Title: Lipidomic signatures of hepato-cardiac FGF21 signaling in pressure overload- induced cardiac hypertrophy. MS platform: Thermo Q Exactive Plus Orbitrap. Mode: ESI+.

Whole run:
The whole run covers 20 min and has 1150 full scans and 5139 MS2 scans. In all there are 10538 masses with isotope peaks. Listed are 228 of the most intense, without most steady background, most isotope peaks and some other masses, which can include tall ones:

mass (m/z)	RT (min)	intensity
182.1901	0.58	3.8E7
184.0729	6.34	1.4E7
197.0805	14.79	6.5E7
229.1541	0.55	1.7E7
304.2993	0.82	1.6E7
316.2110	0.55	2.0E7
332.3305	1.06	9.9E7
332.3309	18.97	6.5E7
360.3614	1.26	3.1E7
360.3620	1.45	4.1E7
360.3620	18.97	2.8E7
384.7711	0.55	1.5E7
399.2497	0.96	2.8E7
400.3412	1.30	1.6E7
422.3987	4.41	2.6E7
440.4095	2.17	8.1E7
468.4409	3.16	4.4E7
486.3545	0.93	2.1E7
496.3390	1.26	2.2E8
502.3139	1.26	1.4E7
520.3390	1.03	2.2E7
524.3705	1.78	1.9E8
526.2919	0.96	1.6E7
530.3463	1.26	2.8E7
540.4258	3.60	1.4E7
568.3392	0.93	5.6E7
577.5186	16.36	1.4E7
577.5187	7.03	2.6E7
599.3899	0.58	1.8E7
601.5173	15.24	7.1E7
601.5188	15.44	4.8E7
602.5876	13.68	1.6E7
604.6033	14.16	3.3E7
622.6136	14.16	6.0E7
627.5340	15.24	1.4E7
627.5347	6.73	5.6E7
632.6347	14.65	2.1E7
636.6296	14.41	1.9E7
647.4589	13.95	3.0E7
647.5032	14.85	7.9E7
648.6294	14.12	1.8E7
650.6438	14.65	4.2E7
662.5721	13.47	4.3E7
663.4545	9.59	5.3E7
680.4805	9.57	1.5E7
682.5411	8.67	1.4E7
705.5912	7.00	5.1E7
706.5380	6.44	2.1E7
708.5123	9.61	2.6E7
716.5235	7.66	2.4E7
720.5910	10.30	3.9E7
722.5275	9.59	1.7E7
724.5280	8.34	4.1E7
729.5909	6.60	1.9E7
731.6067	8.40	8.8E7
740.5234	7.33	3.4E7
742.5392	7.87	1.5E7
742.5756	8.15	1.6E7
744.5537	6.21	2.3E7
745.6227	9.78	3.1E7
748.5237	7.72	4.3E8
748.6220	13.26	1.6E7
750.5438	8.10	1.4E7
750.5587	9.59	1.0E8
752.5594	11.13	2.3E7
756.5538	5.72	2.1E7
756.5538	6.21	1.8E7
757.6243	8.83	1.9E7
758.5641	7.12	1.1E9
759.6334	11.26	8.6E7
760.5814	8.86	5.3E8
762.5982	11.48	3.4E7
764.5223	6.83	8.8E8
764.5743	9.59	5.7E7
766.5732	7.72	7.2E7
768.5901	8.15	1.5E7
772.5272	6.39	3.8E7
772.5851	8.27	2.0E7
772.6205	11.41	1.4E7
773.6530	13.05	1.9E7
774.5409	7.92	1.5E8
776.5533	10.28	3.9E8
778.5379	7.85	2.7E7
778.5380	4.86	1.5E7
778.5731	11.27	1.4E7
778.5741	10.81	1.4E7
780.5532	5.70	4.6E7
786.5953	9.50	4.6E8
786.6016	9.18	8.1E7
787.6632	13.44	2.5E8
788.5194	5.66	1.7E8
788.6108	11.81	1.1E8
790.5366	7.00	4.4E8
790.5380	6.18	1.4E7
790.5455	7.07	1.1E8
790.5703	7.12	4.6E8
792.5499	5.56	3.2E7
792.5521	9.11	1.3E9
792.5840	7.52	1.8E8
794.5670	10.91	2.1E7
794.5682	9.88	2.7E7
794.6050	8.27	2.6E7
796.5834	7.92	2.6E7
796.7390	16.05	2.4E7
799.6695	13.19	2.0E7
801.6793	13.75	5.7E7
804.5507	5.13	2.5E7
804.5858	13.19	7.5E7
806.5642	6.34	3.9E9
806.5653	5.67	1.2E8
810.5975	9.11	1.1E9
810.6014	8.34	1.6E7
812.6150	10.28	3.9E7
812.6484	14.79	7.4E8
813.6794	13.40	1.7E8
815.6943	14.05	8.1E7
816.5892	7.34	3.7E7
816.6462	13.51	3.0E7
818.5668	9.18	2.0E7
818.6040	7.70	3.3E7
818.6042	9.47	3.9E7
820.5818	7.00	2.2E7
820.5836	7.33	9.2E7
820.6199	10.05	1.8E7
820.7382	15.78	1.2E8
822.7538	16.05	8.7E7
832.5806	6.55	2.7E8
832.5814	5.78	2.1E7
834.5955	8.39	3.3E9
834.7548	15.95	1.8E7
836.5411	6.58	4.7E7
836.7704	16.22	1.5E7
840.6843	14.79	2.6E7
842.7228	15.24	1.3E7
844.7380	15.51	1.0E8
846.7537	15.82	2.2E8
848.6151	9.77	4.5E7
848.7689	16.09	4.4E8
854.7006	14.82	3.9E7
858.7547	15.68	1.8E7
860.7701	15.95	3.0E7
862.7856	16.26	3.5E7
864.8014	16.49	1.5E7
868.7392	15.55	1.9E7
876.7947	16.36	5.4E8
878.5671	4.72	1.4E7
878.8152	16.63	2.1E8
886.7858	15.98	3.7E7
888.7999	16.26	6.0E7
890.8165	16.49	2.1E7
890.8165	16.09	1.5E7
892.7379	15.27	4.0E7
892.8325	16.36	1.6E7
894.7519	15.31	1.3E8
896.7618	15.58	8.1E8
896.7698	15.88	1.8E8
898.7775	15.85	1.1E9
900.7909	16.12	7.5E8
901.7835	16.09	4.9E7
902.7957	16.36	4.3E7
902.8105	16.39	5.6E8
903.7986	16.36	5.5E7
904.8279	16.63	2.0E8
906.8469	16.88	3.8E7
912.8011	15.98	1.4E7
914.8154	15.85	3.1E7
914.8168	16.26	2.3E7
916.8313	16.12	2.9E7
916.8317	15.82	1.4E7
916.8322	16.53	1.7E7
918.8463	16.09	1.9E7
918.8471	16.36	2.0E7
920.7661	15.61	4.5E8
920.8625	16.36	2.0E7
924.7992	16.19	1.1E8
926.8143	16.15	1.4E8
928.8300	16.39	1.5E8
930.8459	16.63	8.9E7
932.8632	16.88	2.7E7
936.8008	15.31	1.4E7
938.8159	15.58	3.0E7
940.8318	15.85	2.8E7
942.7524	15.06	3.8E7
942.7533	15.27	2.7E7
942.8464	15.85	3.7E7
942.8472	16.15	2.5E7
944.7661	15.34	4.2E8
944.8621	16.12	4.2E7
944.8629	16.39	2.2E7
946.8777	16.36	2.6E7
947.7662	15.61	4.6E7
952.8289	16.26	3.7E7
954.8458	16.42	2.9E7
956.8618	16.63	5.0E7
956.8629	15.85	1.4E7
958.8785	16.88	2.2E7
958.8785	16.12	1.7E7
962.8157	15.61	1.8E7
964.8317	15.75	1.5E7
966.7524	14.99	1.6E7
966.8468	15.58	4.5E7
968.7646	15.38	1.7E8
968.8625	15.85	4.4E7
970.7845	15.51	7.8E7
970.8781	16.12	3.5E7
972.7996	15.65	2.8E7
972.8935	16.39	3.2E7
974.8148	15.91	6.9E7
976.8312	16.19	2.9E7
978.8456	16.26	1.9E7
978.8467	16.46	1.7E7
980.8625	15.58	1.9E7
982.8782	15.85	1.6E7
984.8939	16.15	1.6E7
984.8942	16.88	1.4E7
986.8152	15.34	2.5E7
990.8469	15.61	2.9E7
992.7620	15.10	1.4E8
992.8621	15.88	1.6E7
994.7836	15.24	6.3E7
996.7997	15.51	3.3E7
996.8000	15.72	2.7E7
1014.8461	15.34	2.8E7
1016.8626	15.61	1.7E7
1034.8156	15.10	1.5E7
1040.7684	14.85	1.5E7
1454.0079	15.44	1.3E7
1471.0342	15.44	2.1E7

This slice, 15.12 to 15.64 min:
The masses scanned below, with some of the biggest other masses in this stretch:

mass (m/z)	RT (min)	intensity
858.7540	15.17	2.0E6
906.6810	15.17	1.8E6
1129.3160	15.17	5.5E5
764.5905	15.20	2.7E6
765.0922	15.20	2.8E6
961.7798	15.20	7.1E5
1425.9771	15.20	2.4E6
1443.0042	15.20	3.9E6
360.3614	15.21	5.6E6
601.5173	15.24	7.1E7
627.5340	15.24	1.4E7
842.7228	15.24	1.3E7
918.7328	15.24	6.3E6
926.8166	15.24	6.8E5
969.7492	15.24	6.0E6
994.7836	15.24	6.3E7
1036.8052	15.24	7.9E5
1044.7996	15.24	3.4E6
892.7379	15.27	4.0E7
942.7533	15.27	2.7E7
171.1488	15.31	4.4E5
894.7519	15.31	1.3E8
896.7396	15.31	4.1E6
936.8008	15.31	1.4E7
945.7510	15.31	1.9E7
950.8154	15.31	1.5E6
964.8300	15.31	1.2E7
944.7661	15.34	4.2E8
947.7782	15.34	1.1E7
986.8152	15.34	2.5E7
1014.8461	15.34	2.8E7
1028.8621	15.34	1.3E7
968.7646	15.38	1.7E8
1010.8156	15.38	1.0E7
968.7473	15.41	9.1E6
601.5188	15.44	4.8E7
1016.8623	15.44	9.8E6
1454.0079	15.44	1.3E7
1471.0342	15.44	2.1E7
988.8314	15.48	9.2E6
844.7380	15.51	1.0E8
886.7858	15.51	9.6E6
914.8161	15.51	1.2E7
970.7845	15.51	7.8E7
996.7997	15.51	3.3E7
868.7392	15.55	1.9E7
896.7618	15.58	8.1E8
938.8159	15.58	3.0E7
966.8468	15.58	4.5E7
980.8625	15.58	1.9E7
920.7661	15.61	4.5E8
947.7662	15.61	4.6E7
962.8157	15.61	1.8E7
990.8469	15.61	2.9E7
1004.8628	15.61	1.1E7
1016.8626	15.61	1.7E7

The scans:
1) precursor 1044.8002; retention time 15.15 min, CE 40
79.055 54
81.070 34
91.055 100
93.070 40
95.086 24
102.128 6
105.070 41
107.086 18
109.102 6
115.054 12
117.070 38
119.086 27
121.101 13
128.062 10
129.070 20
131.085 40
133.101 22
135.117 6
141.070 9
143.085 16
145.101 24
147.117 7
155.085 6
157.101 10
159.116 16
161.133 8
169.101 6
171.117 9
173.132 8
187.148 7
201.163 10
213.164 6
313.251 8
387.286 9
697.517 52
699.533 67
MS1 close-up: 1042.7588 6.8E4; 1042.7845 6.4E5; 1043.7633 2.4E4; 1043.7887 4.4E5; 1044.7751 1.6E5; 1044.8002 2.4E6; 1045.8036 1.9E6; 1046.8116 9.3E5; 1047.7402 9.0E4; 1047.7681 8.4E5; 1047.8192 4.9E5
Precursor ion composition C69H106NO6+; no structure assigned.
Annotated peaks:
  79.055: C6H7+
  81.070: C6H9+
  91.055: C7H7+
  93.070: C7H9+
  95.086: C7H11+
  102.128: C6H16N+
  105.070: C8H9+
  107.086: C8H11+
  109.102: C8H13+
  115.054: C9H7+
  117.070: C9H9+
  119.086: C9H11+
  121.101: C9H13+
  129.070: C10H9+
  131.085: C10H11+
  133.101: C10H13+
  135.117: C10H15+
  141.070: C11H9+
  143.085: C11H11+
  145.101: C11H13+
  147.117: C11H15+
  155.085: C12H11+
  157.101: C12H13+
  161.133: C12H17+
  169.101: C13H13+
  171.117: C13H15+
  187.148: C14H19+
  213.164: C16H21+
  697.517: C47H69O4+
  699.533: C47H71O4+

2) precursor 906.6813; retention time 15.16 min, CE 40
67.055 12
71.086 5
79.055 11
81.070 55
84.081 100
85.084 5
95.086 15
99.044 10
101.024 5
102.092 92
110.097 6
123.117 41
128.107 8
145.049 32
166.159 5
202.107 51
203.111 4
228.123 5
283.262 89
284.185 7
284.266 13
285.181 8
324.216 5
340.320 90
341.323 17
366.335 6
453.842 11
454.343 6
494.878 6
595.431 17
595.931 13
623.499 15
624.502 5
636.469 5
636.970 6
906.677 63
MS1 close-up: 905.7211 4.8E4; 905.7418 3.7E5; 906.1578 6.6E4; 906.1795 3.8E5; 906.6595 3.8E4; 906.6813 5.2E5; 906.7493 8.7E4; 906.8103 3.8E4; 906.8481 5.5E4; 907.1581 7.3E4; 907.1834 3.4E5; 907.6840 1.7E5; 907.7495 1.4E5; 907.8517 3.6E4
By mass alone: 166.159 C11H20N+, 123.117 C9H15+, 110.097 C7H12N+, 101.024 C4H5O3+, 95.086 C7H11+, 84.081 C5H10N+, 81.070 C6H9+, 79.055 C6H7+, 67.055 C5H7+.

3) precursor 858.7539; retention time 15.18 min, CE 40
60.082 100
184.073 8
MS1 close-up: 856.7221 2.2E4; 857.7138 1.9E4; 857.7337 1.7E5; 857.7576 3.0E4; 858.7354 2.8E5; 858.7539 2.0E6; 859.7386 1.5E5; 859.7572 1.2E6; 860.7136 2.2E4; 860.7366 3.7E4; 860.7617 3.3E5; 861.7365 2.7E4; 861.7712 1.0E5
Ion formula probably C54H100NO6+. The call may need more than this one scan.

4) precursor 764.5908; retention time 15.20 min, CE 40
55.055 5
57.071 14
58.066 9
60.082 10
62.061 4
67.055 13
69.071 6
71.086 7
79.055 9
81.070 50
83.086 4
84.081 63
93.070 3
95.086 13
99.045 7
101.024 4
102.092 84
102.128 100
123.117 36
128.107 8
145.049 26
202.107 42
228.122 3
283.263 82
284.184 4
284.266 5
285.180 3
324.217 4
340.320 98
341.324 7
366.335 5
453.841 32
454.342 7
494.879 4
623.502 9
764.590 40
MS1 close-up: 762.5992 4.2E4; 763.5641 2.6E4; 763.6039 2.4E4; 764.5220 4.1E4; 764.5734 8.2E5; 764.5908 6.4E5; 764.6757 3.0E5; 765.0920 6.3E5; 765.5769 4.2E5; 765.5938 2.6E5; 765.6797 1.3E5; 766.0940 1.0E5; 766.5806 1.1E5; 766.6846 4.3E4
By mass alone: 123.117 C9H15+, 102.128 C6H16N+, 99.045 C5H7O2+, 95.086 C7H11+, 84.081 C5H10N+, 81.070 C6H9+, 79.055 C6H7+, 71.086 C5H11+, 69.071 C5H9+, 67.055 C5H7+, 60.082 C3H10N+, 58.066 C3H8N+, 57.071 C4H9+, 55.055 C4H7+. The spectrum may be mixed.

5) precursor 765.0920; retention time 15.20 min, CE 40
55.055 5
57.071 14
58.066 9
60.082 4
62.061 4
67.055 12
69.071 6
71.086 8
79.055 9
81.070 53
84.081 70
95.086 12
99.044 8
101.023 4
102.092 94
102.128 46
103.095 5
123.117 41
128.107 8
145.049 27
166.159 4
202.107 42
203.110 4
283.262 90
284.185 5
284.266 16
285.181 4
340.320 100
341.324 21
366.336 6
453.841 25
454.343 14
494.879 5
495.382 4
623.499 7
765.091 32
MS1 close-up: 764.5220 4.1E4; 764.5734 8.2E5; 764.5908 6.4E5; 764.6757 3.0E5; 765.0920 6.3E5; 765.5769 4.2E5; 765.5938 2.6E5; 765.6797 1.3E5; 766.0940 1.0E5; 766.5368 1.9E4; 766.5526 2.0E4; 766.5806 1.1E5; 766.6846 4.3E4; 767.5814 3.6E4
By mass alone: 123.117 C9H15+, 102.128 C6H16N+, 95.086 C7H11+, 84.081 C5H10N+, 81.070 C6H9+, 79.055 C6H7+, 71.086 C5H11+, 69.071 C5H9+, 67.055 C5H7+, 58.066 C3H8N+, 57.071 C4H9+. The spectrum may be mixed.

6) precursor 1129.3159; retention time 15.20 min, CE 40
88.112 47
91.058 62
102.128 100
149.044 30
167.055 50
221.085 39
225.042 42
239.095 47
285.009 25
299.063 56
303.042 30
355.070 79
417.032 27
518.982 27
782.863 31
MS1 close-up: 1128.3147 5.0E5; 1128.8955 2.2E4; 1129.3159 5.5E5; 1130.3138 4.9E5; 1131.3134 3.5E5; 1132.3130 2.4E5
Likely siloxane background ion. A better scan would help confirm this.

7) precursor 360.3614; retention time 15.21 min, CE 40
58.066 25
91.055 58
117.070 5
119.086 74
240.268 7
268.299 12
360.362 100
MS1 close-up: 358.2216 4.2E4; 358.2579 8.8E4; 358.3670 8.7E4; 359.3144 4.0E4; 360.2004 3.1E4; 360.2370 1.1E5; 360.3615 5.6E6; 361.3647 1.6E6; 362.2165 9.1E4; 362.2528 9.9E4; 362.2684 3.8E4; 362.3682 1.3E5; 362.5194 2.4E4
Likely formula C25H46N ([M]+, ion C25H46N+).
Possible structures for C25H46N [M]+ (probability):
  (4-ethylphenyl)methyl-dimethyl-tetradecylazanium, CCCCCCCCCCCCCC[N+](C)(C)Cc1ccc(CC)cc1: 49%
  Cetalkonium, CCCCCCCCCCCCCCCC[N+](C)(C)Cc1ccccc1: 13%
  none of these: 38%
Annotated peaks:
  58.066: C3H8N+
  91.055: C7H7+
  117.070: C9H9+
  119.086: C9H11+
  240.268: C16H34N+
  268.299: C18H38N+ (C7H8 lost)
  360.362: precursor

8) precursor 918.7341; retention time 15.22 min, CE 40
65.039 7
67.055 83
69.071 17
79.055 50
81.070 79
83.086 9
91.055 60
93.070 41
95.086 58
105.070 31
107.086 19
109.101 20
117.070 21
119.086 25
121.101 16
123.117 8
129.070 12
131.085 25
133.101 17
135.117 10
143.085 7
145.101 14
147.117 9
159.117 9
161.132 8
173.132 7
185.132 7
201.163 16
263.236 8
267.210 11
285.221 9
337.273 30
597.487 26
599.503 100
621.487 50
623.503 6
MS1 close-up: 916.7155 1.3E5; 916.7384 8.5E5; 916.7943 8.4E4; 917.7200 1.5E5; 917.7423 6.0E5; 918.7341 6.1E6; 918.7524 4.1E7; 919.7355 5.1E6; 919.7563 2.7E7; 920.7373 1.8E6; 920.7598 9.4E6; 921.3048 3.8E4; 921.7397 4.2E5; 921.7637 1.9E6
By mass alone: 161.132 C12H17+, 159.117 C12H15+, 147.117 C11H15+, 145.101 C11H13+, 143.085 C11H11+, 135.117 C10H15+, 133.101 C10H13+, 131.085 C10H11+, 129.070 C10H9+, 123.117 C9H15+, 121.101 C9H13+, 119.086 C9H11+, 117.070 C9H9+, 109.101 C8H13+, 107.086 C8H11+, 105.070 C8H9+, 95.086 C7H11+, 93.070 C7H9+, 91.055 C7H7+, 83.086 C6H11+, 81.070 C6H9+, 79.055 C6H7+, 69.071 C5H9+, 67.055 C5H7+, 65.039 C5H5+. The spectrum may be mixed.

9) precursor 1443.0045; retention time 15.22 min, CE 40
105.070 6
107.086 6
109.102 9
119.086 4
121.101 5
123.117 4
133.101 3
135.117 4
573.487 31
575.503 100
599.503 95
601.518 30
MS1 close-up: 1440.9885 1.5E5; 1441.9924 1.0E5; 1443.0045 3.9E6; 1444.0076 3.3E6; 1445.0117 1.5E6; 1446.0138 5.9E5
Ion formula probably C79H146NO17P2+. Much of the strong signal is not assigned to this ion.

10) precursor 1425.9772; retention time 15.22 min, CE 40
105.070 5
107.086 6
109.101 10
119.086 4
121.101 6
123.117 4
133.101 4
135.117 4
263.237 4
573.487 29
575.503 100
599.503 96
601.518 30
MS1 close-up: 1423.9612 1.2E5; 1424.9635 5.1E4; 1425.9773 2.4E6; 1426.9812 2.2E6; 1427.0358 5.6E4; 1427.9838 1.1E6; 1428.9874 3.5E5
Composition C79H143O17P2+; not identified further. Much of the strong signal is not assigned to this ion.

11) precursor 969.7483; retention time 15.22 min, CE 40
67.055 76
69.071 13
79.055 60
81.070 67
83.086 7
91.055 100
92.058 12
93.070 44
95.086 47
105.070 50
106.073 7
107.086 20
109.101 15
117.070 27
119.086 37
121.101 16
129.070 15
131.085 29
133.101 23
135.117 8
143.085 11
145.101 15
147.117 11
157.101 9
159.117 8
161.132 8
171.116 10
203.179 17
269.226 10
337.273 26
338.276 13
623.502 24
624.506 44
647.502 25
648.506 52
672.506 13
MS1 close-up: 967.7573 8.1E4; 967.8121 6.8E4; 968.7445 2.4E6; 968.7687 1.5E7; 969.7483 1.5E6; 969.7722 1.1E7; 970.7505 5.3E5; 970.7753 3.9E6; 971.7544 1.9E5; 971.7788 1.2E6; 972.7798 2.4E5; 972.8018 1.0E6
By mass alone: 161.132 C12H17+, 159.117 C12H15+, 157.101 C12H13+, 147.117 C11H15+, 145.101 C11H13+, 143.085 C11H11+, 135.117 C10H15+, 133.101 C10H13+, 131.085 C10H11+, 129.070 C10H9+, 121.101 C9H13+, 119.086 C9H11+, 117.070 C9H9+, 109.101 C8H13+, 107.086 C8H11+, 105.070 C8H9+, 95.086 C7H11+, 93.070 C7H9+, 91.055 C7H7+, 83.086 C6H11+, 81.070 C6H9+, 79.055 C6H7+, 69.071 C5H9+, 67.055 C5H7+. The spectrum may be mixed.

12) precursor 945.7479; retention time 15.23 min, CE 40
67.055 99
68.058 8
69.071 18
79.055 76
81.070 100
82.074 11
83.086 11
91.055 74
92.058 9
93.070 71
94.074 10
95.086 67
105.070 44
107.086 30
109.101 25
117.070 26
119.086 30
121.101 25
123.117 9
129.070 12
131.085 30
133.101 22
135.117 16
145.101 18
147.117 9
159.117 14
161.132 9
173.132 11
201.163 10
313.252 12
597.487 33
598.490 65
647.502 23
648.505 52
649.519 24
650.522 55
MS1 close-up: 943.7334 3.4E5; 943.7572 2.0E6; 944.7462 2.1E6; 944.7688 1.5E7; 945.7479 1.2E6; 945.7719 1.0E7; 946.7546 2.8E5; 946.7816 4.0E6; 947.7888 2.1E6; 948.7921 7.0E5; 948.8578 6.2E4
By mass alone: 161.132 C12H17+, 159.117 C12H15+, 147.117 C11H15+, 145.101 C11H13+, 135.117 C10H15+, 133.101 C10H13+, 131.085 C10H11+, 129.070 C10H9+, 123.117 C9H15+, 121.101 C9H13+, 119.086 C9H11+, 117.070 C9H9+, 109.101 C8H13+, 107.086 C8H11+, 105.070 C8H9+, 95.086 C7H11+, 93.070 C7H9+, 91.055 C7H7+, 83.086 C6H11+, 81.070 C6H9+, 79.055 C6H7+, 69.071 C5H9+, 67.055 C5H7+. The spectrum may be mixed.

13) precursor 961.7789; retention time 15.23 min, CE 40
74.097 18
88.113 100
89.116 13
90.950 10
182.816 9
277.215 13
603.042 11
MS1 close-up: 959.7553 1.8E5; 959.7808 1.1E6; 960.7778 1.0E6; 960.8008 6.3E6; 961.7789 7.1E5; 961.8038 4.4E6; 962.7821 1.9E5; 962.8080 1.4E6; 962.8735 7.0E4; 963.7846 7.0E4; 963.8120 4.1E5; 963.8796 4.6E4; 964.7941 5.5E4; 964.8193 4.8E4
By mass alone: 88.113 C5H14N+, 74.097 C4H12N+. The spectrum may be mixed.

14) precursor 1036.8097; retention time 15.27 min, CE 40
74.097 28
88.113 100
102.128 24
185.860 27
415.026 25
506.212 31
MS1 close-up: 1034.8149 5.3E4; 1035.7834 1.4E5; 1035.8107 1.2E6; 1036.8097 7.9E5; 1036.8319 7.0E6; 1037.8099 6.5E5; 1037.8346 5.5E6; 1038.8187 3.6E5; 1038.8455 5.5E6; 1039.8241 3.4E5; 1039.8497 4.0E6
By mass alone: 102.128 C6H16N+, 88.113 C5H14N+, 74.097 C4H12N+. The spectrum may be mixed.

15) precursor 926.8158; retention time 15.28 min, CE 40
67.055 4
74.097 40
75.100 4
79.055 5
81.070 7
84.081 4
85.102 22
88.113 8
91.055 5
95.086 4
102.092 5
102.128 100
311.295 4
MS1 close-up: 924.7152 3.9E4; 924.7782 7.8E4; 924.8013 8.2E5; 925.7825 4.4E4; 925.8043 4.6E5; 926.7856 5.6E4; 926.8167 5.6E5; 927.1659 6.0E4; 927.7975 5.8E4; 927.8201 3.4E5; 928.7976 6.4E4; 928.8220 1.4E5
Ion formula probably C59H108NO6+. Likely class: Glycerolipids.
Annotated peaks:
  67.055: C5H7+
  79.055: C6H7+
  81.070: C6H9+
  85.102: C6H13+
  91.055: C7H7+
  95.086: C7H11+

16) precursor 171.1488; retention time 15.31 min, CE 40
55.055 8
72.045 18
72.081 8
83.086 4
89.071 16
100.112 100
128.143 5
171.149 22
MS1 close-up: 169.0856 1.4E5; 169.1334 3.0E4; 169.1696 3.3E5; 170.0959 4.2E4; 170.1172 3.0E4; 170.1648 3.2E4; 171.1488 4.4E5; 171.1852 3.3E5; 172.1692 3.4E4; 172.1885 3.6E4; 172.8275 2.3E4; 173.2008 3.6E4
Likely formula C9H18N2O ([M+H]+, ion C9H19N2O+).
Possible structures for C9H18N2O [M+H]+ (probability):
  3-amino-N-cyclohexylpropanamide, NCCC(=O)NC1CCCCC1: 4%
  1-Cyclohexyl-3-ethylurea, CCNC(=O)NC1CCCCC1: 4%
  2-amino-N-cyclohexylpropanamide, CC(N)C(=O)NC1CCCCC1: 3%
  none of these: 89%
Annotated peaks:
  55.055: C4H7+
  72.045: C3H6NO+ (C6H13N lost)
  72.081: C4H10N+ (C5H9NO lost)
  83.086: C6H11+ (C3H8N2O lost)
  89.071: C3H9N2O+ (C6H10 lost)
  100.112: C6H14N+ (C3H5NO lost)
  128.143: C8H18N+ (HNCO lost)
  171.149: precursor

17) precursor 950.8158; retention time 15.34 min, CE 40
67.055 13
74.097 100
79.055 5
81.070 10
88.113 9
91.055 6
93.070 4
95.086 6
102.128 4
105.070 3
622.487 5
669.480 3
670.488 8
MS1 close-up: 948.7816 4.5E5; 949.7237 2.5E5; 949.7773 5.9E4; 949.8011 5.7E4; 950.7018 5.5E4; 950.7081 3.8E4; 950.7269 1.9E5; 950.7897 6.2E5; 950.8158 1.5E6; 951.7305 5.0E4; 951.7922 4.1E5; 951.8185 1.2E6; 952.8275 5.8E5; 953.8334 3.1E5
Composition C61H108NO6+; not identified further. Likely class: Glycerolipids.
Annotated peaks:
  67.055: C5H7+
  79.055: C6H7+
  81.070: C6H9+
  91.055: C7H7+
  93.070: C7H9+
  95.086: C7H11+
  622.487: C40H64NO4+

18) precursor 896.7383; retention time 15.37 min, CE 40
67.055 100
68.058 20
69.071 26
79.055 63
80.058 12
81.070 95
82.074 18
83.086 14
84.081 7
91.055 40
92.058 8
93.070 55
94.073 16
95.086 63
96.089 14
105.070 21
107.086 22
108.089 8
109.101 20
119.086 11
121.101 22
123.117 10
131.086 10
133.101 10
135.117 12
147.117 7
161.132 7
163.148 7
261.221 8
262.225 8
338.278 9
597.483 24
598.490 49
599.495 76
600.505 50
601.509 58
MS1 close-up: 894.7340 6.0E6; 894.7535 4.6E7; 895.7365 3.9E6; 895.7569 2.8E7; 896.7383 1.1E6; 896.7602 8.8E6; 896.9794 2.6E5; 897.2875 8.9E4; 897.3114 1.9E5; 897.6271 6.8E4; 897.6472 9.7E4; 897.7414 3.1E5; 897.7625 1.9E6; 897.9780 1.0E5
By mass alone: 163.148 C12H19+, 161.132 C12H17+, 147.117 C11H15+, 135.117 C10H15+, 133.101 C10H13+, 131.086 C10H11+, 123.117 C9H15+, 121.101 C9H13+, 119.086 C9H11+, 109.101 C8H13+, 107.086 C8H11+, 105.070 C8H9+, 95.086 C7H11+, 93.070 C7H9+, 91.055 C7H7+, 84.081 C5H10N+, 83.086 C6H11+, 81.070 C6H9+, 79.055 C6H7+, 69.071 C5H9+, 67.055 C5H7+. The spectrum may be mixed.

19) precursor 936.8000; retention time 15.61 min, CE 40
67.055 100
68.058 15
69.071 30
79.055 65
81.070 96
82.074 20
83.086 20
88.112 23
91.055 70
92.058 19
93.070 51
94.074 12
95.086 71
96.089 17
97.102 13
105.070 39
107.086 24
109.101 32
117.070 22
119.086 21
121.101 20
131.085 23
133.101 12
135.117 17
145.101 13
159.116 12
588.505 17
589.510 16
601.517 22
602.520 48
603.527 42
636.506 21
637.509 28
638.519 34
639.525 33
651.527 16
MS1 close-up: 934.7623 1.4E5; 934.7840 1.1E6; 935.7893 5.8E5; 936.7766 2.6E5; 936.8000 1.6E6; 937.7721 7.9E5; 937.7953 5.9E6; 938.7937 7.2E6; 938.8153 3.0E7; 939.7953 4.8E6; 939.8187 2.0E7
By mass alone: 145.101 C11H13+, 135.117 C10H15+, 133.101 C10H13+, 131.085 C10H11+, 121.101 C9H13+, 119.086 C9H11+, 117.070 C9H9+, 109.101 C8H13+, 107.086 C8H11+, 105.070 C8H9+, 97.102 C7H13+, 95.086 C7H11+, 93.070 C7H9+, 91.055 C7H7+, 88.112 C5H14N+, 83.086 C6H11+, 81.070 C6H9+, 79.055 C6H7+, 69.071 C5H9+, 67.055 C5H7+.

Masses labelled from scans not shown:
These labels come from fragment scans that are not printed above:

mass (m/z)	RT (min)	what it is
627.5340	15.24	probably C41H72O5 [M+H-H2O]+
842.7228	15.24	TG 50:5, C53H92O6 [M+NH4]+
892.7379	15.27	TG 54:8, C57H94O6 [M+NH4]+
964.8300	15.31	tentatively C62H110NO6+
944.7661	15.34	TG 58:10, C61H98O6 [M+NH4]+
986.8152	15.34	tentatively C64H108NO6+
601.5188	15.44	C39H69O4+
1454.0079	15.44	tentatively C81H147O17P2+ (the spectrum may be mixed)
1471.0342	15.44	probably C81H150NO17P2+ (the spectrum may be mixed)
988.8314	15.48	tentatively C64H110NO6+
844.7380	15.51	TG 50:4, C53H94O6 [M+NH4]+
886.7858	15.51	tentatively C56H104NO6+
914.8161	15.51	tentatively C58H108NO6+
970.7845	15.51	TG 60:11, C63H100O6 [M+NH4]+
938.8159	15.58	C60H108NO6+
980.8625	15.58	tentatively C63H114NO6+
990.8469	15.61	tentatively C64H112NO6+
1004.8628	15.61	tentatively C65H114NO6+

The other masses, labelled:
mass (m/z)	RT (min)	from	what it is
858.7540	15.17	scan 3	tentatively C54H100NO6+
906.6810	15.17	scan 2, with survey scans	probably an isotope peak of 906.1792
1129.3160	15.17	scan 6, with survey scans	probably an isotope peak of 1128.3147
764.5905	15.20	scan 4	no label
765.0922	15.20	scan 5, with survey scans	probably an isotope peak of 764.5905
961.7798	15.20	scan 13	no label
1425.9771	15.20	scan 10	probably C79H143O17P2+ (the spectrum may be mixed)
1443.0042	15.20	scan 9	tentatively C79H146NO17P2+ (the spectrum may be mixed)
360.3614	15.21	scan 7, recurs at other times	probably C25H46N [M]+ (perhaps background, or a peak's tail)
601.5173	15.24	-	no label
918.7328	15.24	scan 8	no label
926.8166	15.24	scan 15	tentatively C59H108NO6+
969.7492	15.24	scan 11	no label
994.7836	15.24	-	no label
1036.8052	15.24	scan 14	no label
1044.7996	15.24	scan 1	C69H106NO6+
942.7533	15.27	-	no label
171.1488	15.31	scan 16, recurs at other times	probably C9H18N2O [M+H]+ (perhaps background, or a peak's tail)
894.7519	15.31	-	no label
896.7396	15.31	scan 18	no label
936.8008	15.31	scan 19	no label
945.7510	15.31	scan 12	no label
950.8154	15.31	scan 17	C61H108NO6+
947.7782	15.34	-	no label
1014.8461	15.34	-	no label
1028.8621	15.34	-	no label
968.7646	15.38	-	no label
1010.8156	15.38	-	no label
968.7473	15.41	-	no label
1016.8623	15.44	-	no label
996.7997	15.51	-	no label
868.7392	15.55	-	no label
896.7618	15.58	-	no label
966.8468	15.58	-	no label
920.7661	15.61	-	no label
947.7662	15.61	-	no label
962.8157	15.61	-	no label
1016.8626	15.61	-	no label